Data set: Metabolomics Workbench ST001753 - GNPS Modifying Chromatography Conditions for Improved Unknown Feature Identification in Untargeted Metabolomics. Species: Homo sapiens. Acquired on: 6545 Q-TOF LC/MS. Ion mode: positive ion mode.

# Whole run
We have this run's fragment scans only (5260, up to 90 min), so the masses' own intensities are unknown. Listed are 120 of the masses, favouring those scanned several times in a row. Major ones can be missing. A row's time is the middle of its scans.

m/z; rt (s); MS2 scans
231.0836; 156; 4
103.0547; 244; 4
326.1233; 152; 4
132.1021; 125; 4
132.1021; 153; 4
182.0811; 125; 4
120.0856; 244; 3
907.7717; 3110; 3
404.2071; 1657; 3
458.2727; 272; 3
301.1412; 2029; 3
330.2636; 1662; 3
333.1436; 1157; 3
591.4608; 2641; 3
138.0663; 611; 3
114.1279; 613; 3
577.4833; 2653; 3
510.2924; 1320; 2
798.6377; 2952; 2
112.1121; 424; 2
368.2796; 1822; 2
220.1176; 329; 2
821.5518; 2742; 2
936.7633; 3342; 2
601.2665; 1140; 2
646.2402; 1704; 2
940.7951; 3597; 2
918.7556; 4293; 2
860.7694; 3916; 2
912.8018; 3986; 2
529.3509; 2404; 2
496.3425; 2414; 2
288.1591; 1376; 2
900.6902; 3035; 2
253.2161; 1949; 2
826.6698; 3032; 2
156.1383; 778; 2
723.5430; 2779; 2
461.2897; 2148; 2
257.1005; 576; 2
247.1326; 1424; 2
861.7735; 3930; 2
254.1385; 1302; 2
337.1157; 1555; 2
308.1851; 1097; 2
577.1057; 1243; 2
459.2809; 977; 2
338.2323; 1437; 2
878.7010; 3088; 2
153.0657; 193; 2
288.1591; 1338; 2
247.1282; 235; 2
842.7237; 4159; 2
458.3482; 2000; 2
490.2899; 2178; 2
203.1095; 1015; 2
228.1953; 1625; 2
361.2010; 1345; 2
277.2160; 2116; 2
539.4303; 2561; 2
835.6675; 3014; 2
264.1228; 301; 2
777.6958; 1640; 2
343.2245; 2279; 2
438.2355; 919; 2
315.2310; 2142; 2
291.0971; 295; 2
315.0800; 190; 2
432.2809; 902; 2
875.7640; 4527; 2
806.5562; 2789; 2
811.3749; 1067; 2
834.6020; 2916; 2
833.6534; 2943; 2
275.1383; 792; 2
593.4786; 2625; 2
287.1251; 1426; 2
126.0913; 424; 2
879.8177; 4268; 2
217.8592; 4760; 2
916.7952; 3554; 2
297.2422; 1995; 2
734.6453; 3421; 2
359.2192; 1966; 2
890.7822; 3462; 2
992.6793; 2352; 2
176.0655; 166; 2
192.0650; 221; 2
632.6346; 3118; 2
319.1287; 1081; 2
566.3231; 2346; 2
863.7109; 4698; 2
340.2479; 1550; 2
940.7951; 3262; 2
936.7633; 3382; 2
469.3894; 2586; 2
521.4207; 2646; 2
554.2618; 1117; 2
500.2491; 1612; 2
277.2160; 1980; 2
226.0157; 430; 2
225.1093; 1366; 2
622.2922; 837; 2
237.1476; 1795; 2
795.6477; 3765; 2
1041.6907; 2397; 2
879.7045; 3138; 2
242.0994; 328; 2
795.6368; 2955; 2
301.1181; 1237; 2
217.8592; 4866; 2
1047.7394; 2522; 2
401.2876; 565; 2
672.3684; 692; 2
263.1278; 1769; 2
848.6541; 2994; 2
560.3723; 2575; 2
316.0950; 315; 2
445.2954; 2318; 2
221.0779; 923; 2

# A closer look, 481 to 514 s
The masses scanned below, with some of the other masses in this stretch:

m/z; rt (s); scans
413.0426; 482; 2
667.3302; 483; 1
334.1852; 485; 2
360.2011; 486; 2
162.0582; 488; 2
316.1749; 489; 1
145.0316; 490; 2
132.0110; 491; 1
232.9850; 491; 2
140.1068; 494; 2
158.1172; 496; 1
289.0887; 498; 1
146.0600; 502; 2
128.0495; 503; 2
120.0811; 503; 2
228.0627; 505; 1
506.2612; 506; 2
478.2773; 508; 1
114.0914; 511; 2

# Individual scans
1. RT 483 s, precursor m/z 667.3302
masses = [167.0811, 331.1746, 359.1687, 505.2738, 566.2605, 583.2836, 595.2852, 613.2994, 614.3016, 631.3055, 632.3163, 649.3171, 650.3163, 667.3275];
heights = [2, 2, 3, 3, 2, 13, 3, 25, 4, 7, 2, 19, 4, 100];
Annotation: Ion formula probably C32H52NaO13+. Estimated probability 0.66.
Peaks: 667.3275 precursor | 649.3171 C32H50NaO12+ (loss of H2O) | 505.2738 C26H42NaO8+ (loss of C6H10O5) | 359.1687 C17H27O8+ | 331.1746 C16H27O7+

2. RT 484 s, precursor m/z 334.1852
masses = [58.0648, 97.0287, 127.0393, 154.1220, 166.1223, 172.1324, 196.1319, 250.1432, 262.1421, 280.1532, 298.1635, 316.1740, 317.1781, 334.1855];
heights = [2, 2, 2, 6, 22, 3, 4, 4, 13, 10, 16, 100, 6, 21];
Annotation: C15H28NO7+; most likely C15H27NO7 as [M+H]+. No structure assigned. Estimated probability 0.91.
Peaks: 334.1855 precursor | 316.1740 C15H26NO6+ (loss of H2O) | 298.1635 C15H24NO5+ (loss of 2 H2O) | 280.1532 C15H22NO4+ (loss of 3 H2O) | 262.1421 C15H20NO3+ | 250.1432 C14H20NO3+ | 166.1223 C10H16NO+ (loss of C5H12O6) | 154.1220 C9H16NO+ (loss of C6H12O6)

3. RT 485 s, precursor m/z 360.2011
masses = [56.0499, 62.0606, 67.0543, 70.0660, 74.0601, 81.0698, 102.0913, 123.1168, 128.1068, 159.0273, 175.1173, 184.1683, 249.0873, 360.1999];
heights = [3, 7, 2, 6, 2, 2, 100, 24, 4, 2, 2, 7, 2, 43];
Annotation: C17H30NO7+; most likely C17H29NO7 as [M+H]+. No structure assigned. Estimated probability 0.90.
Chance of each structure for C17H29NO7 [M+H]+: CC1(C)CC(OC(=O)CC(CC(=O)O)C(=O)O)CC(C)(C)N1CCO (in silico) (13%) | none of these (87%)
Peaks: 360.1999 precursor | 184.1683 C11H22NO+ (loss of C6H8O6) | 128.1068 C7H14NO+ | 123.1168 C9H15+ | 102.0913 C5H12NO+ | 70.0660 C4H8N+ | 62.0606 C2H8NO+

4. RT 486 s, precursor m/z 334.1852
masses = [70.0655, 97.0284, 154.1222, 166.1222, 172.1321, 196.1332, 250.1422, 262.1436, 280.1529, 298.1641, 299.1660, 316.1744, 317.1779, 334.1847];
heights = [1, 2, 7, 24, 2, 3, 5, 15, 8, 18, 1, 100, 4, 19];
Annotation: C15H28NO7+; most likely C15H27NO7 as [M+H]+. No structure assigned. Estimated probability 0.91.
Peaks: 334.1847 precursor | 316.1744 C15H26NO6+ (loss of H2O) | 298.1641 C15H24NO5+ (loss of 2 H2O) | 280.1529 C15H22NO4+ (loss of 3 H2O) | 262.1436 C15H20NO3+ | 250.1422 C14H20NO3+ | 166.1222 C10H16NO+ (loss of C5H12O6) | 154.1222 C9H16NO+ (loss of C6H12O6)

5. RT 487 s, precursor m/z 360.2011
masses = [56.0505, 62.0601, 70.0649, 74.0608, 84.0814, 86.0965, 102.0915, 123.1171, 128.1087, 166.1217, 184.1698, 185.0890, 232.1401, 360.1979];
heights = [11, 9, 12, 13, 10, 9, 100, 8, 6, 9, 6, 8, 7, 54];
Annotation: Small ions: 123.1171 C9H15+, 102.0915 C5H12NO+, 86.0965 C5H12N+, 84.0814 C5H10N+, 70.0649 C4H8N+, 62.0601 C2H8NO+.

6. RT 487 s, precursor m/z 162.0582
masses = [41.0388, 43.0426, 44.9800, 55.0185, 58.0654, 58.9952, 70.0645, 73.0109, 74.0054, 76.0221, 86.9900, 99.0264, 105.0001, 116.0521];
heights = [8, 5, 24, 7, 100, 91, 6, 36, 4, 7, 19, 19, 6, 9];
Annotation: C6H12NO2S+; most likely C6H11NO2S as [M+H]+. No structure assigned. Estimated probability 0.97. Class: Carboxylic acids and derivatives.
Chance of each structure for C6H11NO2S [M+H]+: CC1(C)NC(C(=O)O)CS1 (29%) | 2-ethyl-1,3-thiazolidine-4-carboxylic acid, CCC1NC(C(=O)O)CS1 (24%) | 6-methylthiomorpholine-3-carboxylic acid, CC1CNC(C(=O)O)CS1 (4%) | none of these (43%)
Peaks: 116.0521 C5H10NS+ (loss of CH2O2) | 105.0001 C3H5O2S+ (loss of C3H7N) | 99.0264 C5H7S+ (loss of CH5NO2) | 86.9900 C3H3OS+ (loss of C3H9NO) | 76.0221 C2H6NS+ (loss of C4H6O2) | 73.0109 C3H5S+ (loss of C3H7NO2) | 70.0645 C4H8N+ (loss of C2H4O2S) | 58.9952 C2H3S+ (loss of C4H9NO2) | 58.0654 C3H8N+ (loss of C3H4O2S) | 55.0185 C3H3O+ (loss of C3H9NOS) | 44.9800 CHS+ (loss of C5H11NO2) | 41.0388 C3H5+ (loss of C3H7NO2S)

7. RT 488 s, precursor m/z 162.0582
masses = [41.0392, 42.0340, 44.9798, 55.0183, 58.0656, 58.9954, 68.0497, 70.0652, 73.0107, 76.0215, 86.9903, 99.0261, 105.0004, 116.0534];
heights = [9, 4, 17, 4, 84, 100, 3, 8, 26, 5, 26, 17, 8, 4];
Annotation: Composition C6H12NO2S+; not identified further. Estimated probability 1.00.
Peaks: 116.0534 C5H10NS+ (loss of CH2O2) | 105.0004 C3H5O2S+ (loss of C3H7N) | 99.0261 C5H7S+ (loss of CH5NO2) | 86.9903 C3H3OS+ (loss of C3H9NO) | 76.0215 C2H6NS+ (loss of C4H6O2) | 73.0107 C3H5S+ (loss of C3H7NO2) | 70.0652 C4H8N+ (loss of C2H4O2S) | 58.9954 C2H3S+ (loss of C4H9NO2) | 58.0656 C3H8N+ (loss of C3H4O2S) | 44.9798 CHS+ (loss of C5H11NO2) | 42.0340 C2H4N+ (loss of C4H8O2S) | 41.0392 C3H5+ (loss of C3H7NO2S)

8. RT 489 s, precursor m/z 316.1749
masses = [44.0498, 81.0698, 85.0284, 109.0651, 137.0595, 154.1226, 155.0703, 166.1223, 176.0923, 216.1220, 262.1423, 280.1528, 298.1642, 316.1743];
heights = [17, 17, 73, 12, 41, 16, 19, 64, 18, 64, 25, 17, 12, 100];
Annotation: Lipid: CAR 8:2;O2 (C15H25NO6, [M+H]+).
Peaks: 316.1743 precursor | 298.1642 C15H24NO5+ (loss of H2O) | 280.1528 C15H22NO4+ (loss of 2 H2O) | 262.1423 C15H20NO3+ (loss of 3 H2O) | 216.1220 C10H18NO4+ (loss of C5H8O2) | 166.1223 C10H16NO+ (loss of C5H10O5) | 155.0703 C8H11O3+ (loss of C7H15NO3) | 154.1226 C9H16NO+ (loss of C6H10O5) | 137.0595 C8H9O2+ (loss of C7H17NO4) | 109.0651 C7H9O+ | 85.0284 C4H5O2+ | 81.0698 C6H9+ | 44.0498 C2H6N+

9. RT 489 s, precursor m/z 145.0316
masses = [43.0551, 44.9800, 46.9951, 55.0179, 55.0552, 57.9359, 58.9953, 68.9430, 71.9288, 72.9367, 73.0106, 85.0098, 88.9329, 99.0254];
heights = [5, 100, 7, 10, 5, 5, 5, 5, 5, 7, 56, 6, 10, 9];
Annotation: Comes out with scan 6, and together they fit one molecule, C6H11NO2S, as [M+H]+ there and [M+H-NH3]+ here. That would make the ion C6H9O2S+.
Chance of each structure for C6H8O2S [M+H]+: prop-2-enylsulfanyl prop-2-enoate, C=CCSOC(=O)C=C (7%) | 3-prop-2-enylsulfanylprop-2-enoic acid, C=CCSC=CC(=O)O (5%) | O=C1CCC(C2CS2)O1 (in silico) (4%) | none of these (84%)
Peaks: 99.0254 C5H7S+ (loss of CH2O2) | 85.0098 C4H5S+ (loss of C2H4O2) | 73.0106 C3H5S+ (loss of C3H4O2) | 58.9953 C2H3S+ (loss of C4H6O2) | 55.0179 C3H3O+ (loss of C3H6OS) | 46.9951 CH3S+ (loss of C5H6O2) | 44.9800 CHS+ (loss of C5H8O2) | 43.0551 C3H7+ (loss of C3H2O2S)

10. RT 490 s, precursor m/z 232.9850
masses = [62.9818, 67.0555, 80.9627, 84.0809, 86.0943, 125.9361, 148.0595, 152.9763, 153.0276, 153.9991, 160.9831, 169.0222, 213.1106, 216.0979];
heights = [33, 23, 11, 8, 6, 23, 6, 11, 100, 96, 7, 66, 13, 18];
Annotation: Precursor loses SO3 to 153.0276.

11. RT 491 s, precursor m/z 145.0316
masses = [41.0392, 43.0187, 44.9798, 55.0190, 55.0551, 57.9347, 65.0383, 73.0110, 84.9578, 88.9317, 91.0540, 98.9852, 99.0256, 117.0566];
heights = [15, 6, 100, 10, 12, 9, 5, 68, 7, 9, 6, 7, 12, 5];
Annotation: Comes out with scan 6, and together they fit one molecule, C6H11NO2S, as [M+H]+ there and [M+H-NH3]+ here. The ion is then C6H9O2S+.
Chance of each structure for C6H8O2S [M+H]+: prop-2-enylsulfanyl prop-2-enoate, C=CCSOC(=O)C=C (7%) | 3-prop-2-enylsulfanylprop-2-enoic acid, C=CCSC=CC(=O)O (5%) | O=C1CCC(C2CS2)O1 (in silico) (4%) | none of these (84%)
Peaks: 99.0256 C5H7S+ (loss of CH2O2) | 73.0110 C3H5S+ (loss of C3H4O2) | 65.0383 C5H5+ (loss of CH4O2S) | 44.9798 CHS+ (loss of C5H8O2) | 43.0187 C2H3O+ (loss of C4H6OS) | 41.0392 C3H5+ (loss of C3H4O2S)

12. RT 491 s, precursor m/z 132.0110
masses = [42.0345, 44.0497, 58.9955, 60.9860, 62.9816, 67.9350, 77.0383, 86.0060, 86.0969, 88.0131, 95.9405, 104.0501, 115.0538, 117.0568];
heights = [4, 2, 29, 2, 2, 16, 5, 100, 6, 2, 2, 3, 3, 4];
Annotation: C4H6NO2S+; most likely C4H5NO2S as [M+H]+. No structure assigned. Estimated probability 0.86.
Peaks: 86.0060 C3H4NS+ (loss of CH2O2) | 58.9955 C2H3S+ (loss of C2H3NO2)

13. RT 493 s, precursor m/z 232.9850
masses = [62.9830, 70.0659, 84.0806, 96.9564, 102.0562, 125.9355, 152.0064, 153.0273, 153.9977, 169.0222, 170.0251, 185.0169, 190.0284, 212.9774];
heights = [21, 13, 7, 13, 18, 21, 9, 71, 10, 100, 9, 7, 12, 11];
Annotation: Precursor loses HF to 212.9774, SO3 to 153.0273.

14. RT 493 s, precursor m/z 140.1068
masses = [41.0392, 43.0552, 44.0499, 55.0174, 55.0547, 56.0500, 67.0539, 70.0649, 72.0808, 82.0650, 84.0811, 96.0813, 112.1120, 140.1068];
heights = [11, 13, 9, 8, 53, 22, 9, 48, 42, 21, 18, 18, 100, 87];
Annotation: Composition C8H14NO+; not identified further. Estimated probability 0.97.
Peaks: 140.1068 precursor | 112.1120 C7H14N+ (loss of CO) | 96.0813 C6H10N+ (loss of C2H4O) | 84.0811 C5H10N+ (loss of C3H4O) | 82.0650 C5H8N+ (loss of C3H6O) | 72.0808 C4H10N+ (loss of C4H4O) | 70.0649 C4H8N+ (loss of C4H6O) | 67.0539 C5H7+ (loss of C3H7NO) | 56.0500 C3H6N+ (loss of C5H8O) | 55.0547 C4H7+ (loss of C4H7NO) | 55.0174 C3H3O+ (loss of C5H11N) | 44.0499 C2H6N+ (loss of C6H8O) | 41.0392 C3H5+ (loss of C5H9NO)

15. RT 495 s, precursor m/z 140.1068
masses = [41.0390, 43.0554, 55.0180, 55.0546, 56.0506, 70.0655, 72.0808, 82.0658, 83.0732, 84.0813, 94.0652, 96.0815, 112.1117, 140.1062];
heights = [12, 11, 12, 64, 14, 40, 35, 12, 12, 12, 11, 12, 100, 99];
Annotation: Composition C8H14NO+; not identified further. Estimated probability 0.97.
Peaks: 140.1062 precursor | 112.1117 C7H14N+ (loss of CO) | 96.0815 C6H10N+ (loss of C2H4O) | 94.0652 C6H8N+ (loss of C2H6O) | 84.0813 C5H10N+ (loss of C3H4O) | 82.0658 C5H8N+ (loss of C3H6O) | 72.0808 C4H10N+ (loss of C4H4O) | 70.0655 C4H8N+ (loss of C4H6O) | 55.0546 C4H7+ (loss of C4H7NO) | 55.0180 C3H3O+ (loss of C5H11N) | 41.0390 C3H5+ (loss of C5H9NO)

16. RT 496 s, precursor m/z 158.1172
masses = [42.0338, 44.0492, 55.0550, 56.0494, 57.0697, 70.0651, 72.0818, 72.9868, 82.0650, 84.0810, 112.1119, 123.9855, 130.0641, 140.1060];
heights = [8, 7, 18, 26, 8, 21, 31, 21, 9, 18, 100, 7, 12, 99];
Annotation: C8H16NO2+; most likely C8H15NO2 as [M+H]+. No structure assigned. Estimated probability 0.94.
Peaks: 140.1060 C8H14NO+ (loss of H2O) | 112.1119 C7H14N+ (loss of CH2O2) | 84.0810 C5H10N+ (loss of C3H6O2) | 82.0650 C5H8N+ (loss of C3H8O2) | 70.0651 C4H8N+ (loss of C4H8O2) | 57.0697 C4H9+ (loss of C4H7NO2) | 56.0494 C3H6N+ (loss of C5H10O2) | 55.0550 C4H7+ (loss of C4H9NO2) | 44.0492 C2H6N+ (loss of C6H10O2) | 42.0338 C2H4N+ (loss of C6H12O2)

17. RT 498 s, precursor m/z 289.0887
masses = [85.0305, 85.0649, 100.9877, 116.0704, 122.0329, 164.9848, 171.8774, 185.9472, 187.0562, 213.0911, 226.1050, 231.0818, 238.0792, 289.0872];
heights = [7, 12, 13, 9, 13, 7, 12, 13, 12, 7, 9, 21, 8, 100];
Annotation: Small ions: 116.0704 C5H10NO2+, 85.0649 C5H9O+.

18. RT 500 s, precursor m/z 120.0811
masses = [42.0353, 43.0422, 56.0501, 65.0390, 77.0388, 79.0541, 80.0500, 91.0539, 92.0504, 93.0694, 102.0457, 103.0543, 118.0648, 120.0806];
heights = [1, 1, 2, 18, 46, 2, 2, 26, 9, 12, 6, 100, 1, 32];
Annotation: Composition C8H10N+; not identified further. Estimated probability 1.00.
Peaks: 120.0806 precursor | 103.0543 C8H7+ (loss of NH3) | 93.0694 C7H9+ (loss of HCN) | 91.0539 C7H7+ (loss of CH3N) | 77.0388 C6H5+ (loss of C2H5N) | 65.0390 C5H5+ (loss of C3H5N)

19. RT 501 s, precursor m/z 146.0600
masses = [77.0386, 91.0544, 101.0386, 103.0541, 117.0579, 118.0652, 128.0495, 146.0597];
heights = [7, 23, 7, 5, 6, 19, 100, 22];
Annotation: Composition C9H8NO+; not identified further. Estimated probability 1.00.
Peaks: 146.0597 precursor | 128.0495 C9H6N+ (loss of H2O) | 118.0652 C8H8N+ (loss of CO) | 103.0541 C8H7+ (loss of HNCO) | 101.0386 C8H5+ (loss of CH3NO) | 91.0544 C7H7+ (loss of C2HNO) | 77.0386 C6H5+ (loss of C3H3NO)

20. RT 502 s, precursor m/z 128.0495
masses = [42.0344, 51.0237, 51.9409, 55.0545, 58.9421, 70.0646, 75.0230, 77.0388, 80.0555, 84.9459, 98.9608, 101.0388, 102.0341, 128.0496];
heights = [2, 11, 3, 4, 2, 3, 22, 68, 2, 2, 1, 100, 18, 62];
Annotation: Composition C9H6N+; not identified further. Estimated probability 1.00.
Peaks: 128.0496 precursor | 102.0341 C7H4N+ (loss of C2H2) | 101.0388 C8H5+ (loss of HCN) | 51.0237 C4H3+ (loss of C5H3N)

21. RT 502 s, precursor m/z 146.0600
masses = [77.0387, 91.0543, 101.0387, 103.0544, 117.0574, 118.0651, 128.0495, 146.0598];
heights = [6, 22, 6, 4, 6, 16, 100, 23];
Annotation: Composition C9H8NO+; not identified further. Estimated probability 1.00.
Peaks: 146.0598 precursor | 128.0495 C9H6N+ (loss of H2O) | 118.0651 C8H8N+ (loss of CO) | 103.0544 C8H7+ (loss of HNCO) | 101.0387 C8H5+ (loss of CH3NO) | 91.0543 C7H7+ (loss of C2HNO) | 77.0387 C6H5+ (loss of C3H3NO)

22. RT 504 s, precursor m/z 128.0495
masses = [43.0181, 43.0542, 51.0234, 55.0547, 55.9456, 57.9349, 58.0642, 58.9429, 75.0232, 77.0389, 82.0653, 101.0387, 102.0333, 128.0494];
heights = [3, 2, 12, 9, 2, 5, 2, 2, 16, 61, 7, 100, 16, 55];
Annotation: C9H6N+; most likely C9H5N as [M+H]+. No structure assigned. Estimated probability 0.82.
Chance of each structure for C9H5N [M+H]+: 2,4-diethynylpyridine, C#Cc1ccnc(C#C)c1 (7%) | 3,4-diethynylpyridine, C#Cc1ccncc1C#C (3%) | none of these (90%)
Peaks: 128.0494 precursor | 102.0333 C7H4N+ (loss of C2H2) | 101.0387 C8H5+ (loss of HCN) | 51.0234 C4H3+ (loss of C5H3N)

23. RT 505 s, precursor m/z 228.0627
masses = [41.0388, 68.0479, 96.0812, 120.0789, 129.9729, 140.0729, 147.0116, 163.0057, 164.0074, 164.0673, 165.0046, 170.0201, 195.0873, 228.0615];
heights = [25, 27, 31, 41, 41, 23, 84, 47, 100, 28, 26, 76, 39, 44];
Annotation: Small ions: 41.0388 C3H5+.

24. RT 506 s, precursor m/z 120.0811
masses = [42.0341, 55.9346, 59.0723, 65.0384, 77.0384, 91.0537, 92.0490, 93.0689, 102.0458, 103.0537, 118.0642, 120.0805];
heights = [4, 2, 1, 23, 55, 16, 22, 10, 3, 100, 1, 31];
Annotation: Composition C8H10N+; not identified further. Estimated probability 1.00.
Peaks: 120.0805 precursor | 103.0537 C8H7+ (loss of NH3) | 93.0689 C7H9+ (loss of HCN) | 92.0490 C6H6N+ (loss of C2H4) | 91.0537 C7H7+ (loss of CH3N) | 77.0384 C6H5+ (loss of C2H5N) | 65.0384 C5H5+ (loss of C3H5N) | 42.0341 C2H4N+ (loss of C6H6)

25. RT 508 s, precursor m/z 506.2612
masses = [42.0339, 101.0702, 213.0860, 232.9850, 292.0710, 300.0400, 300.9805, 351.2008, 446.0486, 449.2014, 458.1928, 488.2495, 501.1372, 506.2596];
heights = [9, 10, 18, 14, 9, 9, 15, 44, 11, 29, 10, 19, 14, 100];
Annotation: Precursor loses H2O to 488.2495. Small ions: 101.0702 C4H9N2O+, 42.0339 C2H4N+. Ranked ion formulas (unconfirmed): C24H36N5O7+ 0.10.

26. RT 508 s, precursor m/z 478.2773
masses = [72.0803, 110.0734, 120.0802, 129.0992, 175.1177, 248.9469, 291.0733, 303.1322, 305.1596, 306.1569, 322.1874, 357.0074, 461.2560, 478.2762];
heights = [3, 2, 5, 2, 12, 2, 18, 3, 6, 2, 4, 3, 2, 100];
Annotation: Ion formula probably C22H36N7O5+. Estimated probability 0.54. Class: Polypeptides.
Chance of each structure for C22H35N7O5 [M+H]+: CC(C)C(NC(=O)CN)C(=O)NC(Cc1ccccc1)C(=O)NC(CCCN=C(N)N)C(=O)O (15%) | none of these (85%)
Peaks: 478.2762 precursor | 322.1874 C15H24N5O3+ (loss of C7H12N2O2) | 305.1596 C15H21N4O3+ (loss of C7H15N3O2) | 303.1322 C16H19N2O4+ (loss of C6H17N5O) | 175.1177 C6H15N4O2+ | 120.0802 C8H10N+ | 72.0803 C4H10N+

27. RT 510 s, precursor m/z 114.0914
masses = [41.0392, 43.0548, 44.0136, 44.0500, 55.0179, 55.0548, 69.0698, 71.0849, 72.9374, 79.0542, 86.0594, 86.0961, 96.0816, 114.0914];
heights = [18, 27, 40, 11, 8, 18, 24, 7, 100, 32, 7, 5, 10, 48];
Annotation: [M+H]+ of C6H11NO; best candidate, uncertain: Caprolactam, OC1=NCCCCC1. Estimated probability 0.63.
Chance of each structure for C6H11NO [M+H]+: Caprolactam, OC1=NCCCCC1 (63%) | none of these (37%)
Peaks: 114.0914 precursor | 86.0961 C5H12N+ (loss of CO) | 86.0594 C4H8NO+ (loss of C2H4) | 79.0542 C6H7+ (loss of H2O + NH3) | 71.0849 C5H11+ (loss of HNCO) | 69.0698 C5H9+ (loss of CH3NO) | 55.0548 C4H7+ (loss of C2H5NO) | 55.0179 C3H3O+ (loss of C3H9N) | 44.0500 C2H6N+ (loss of C4H6O) | 44.0136 CH2NO+ (loss of C5H10) | 43.0548 C3H7+ (loss of C3H5NO) | 41.0392 C3H5+ (loss of C3H7NO)

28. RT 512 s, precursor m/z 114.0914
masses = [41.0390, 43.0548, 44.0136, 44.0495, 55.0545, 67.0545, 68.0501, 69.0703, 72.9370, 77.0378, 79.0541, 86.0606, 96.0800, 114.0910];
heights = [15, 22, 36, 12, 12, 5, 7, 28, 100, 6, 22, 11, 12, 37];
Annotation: [M+H]+ of C6H11NO; best candidate, uncertain: Caprolactam, OC1=NCCCCC1. Estimated probability 0.63.
Chance of each structure for C6H11NO [M+H]+: Caprolactam, OC1=NCCCCC1 (63%) | none of these (37%)
Peaks: 114.0910 precursor | 96.0800 C6H10N+ (loss of H2O) | 86.0606 C4H8NO+ (loss of C2H4) | 79.0541 C6H7+ (loss of H2O + NH3) | 69.0703 C5H9+ (loss of CH3NO) | 68.0501 C4H6N+ (loss of C2H6O) | 67.0545 C5H7+ (loss of CH5NO) | 55.0545 C4H7+ (loss of C2H5NO) | 44.0495 C2H6N+ (loss of C4H6O) | 44.0136 CH2NO+ (loss of C5H10) | 43.0548 C3H7+ (loss of C3H5NO) | 41.0390 C3H5+ (loss of C3H7NO)

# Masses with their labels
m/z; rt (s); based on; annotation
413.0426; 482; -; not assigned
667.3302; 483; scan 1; tentatively C32H52NaO13+
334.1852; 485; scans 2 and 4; probably C15H27NO7 [M+H]+
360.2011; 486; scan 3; probably C17H29NO7 [M+H]+
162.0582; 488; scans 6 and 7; probably C6H11NO2S [M+H]+
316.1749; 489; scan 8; CAR 8:2;O2, C15H25NO6 [M+H]+
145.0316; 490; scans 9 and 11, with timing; probably [M+H-NH3]+ of the molecule that gives 162.0582 (C6H11NO2S)
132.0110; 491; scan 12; probably C4H5NO2S [M+H]+
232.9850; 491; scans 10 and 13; not assigned
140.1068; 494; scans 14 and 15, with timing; probably [M+H-H2O]+ of the molecule that gives 158.1172 (C8H15NO2)
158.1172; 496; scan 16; probably C8H15NO2 [M+H]+
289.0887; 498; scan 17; not assigned
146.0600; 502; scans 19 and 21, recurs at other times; C9H8NO+ (perhaps background, or a peak's tail)
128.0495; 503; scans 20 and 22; probably C9H5N [M+H]+
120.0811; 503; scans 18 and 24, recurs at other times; C8H10N+ (perhaps background, or a peak's tail)
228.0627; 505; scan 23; not assigned
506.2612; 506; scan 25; not assigned
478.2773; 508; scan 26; tentatively C22H36N7O5+
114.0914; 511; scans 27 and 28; tentatively Caprolactam, C6H11NO [M+H]+, usually a lab contaminant

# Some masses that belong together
- At 488 s, 2 masses probably come from one molecule, C6H11NO2S: 162.0582 [M+H]+ and 145.0316 [M+H-NH3]+.
- At 496 s, 2 masses probably come from one molecule, C8H15NO2: 158.1172 [M+H]+ and 140.1068 [M+H-H2O]+.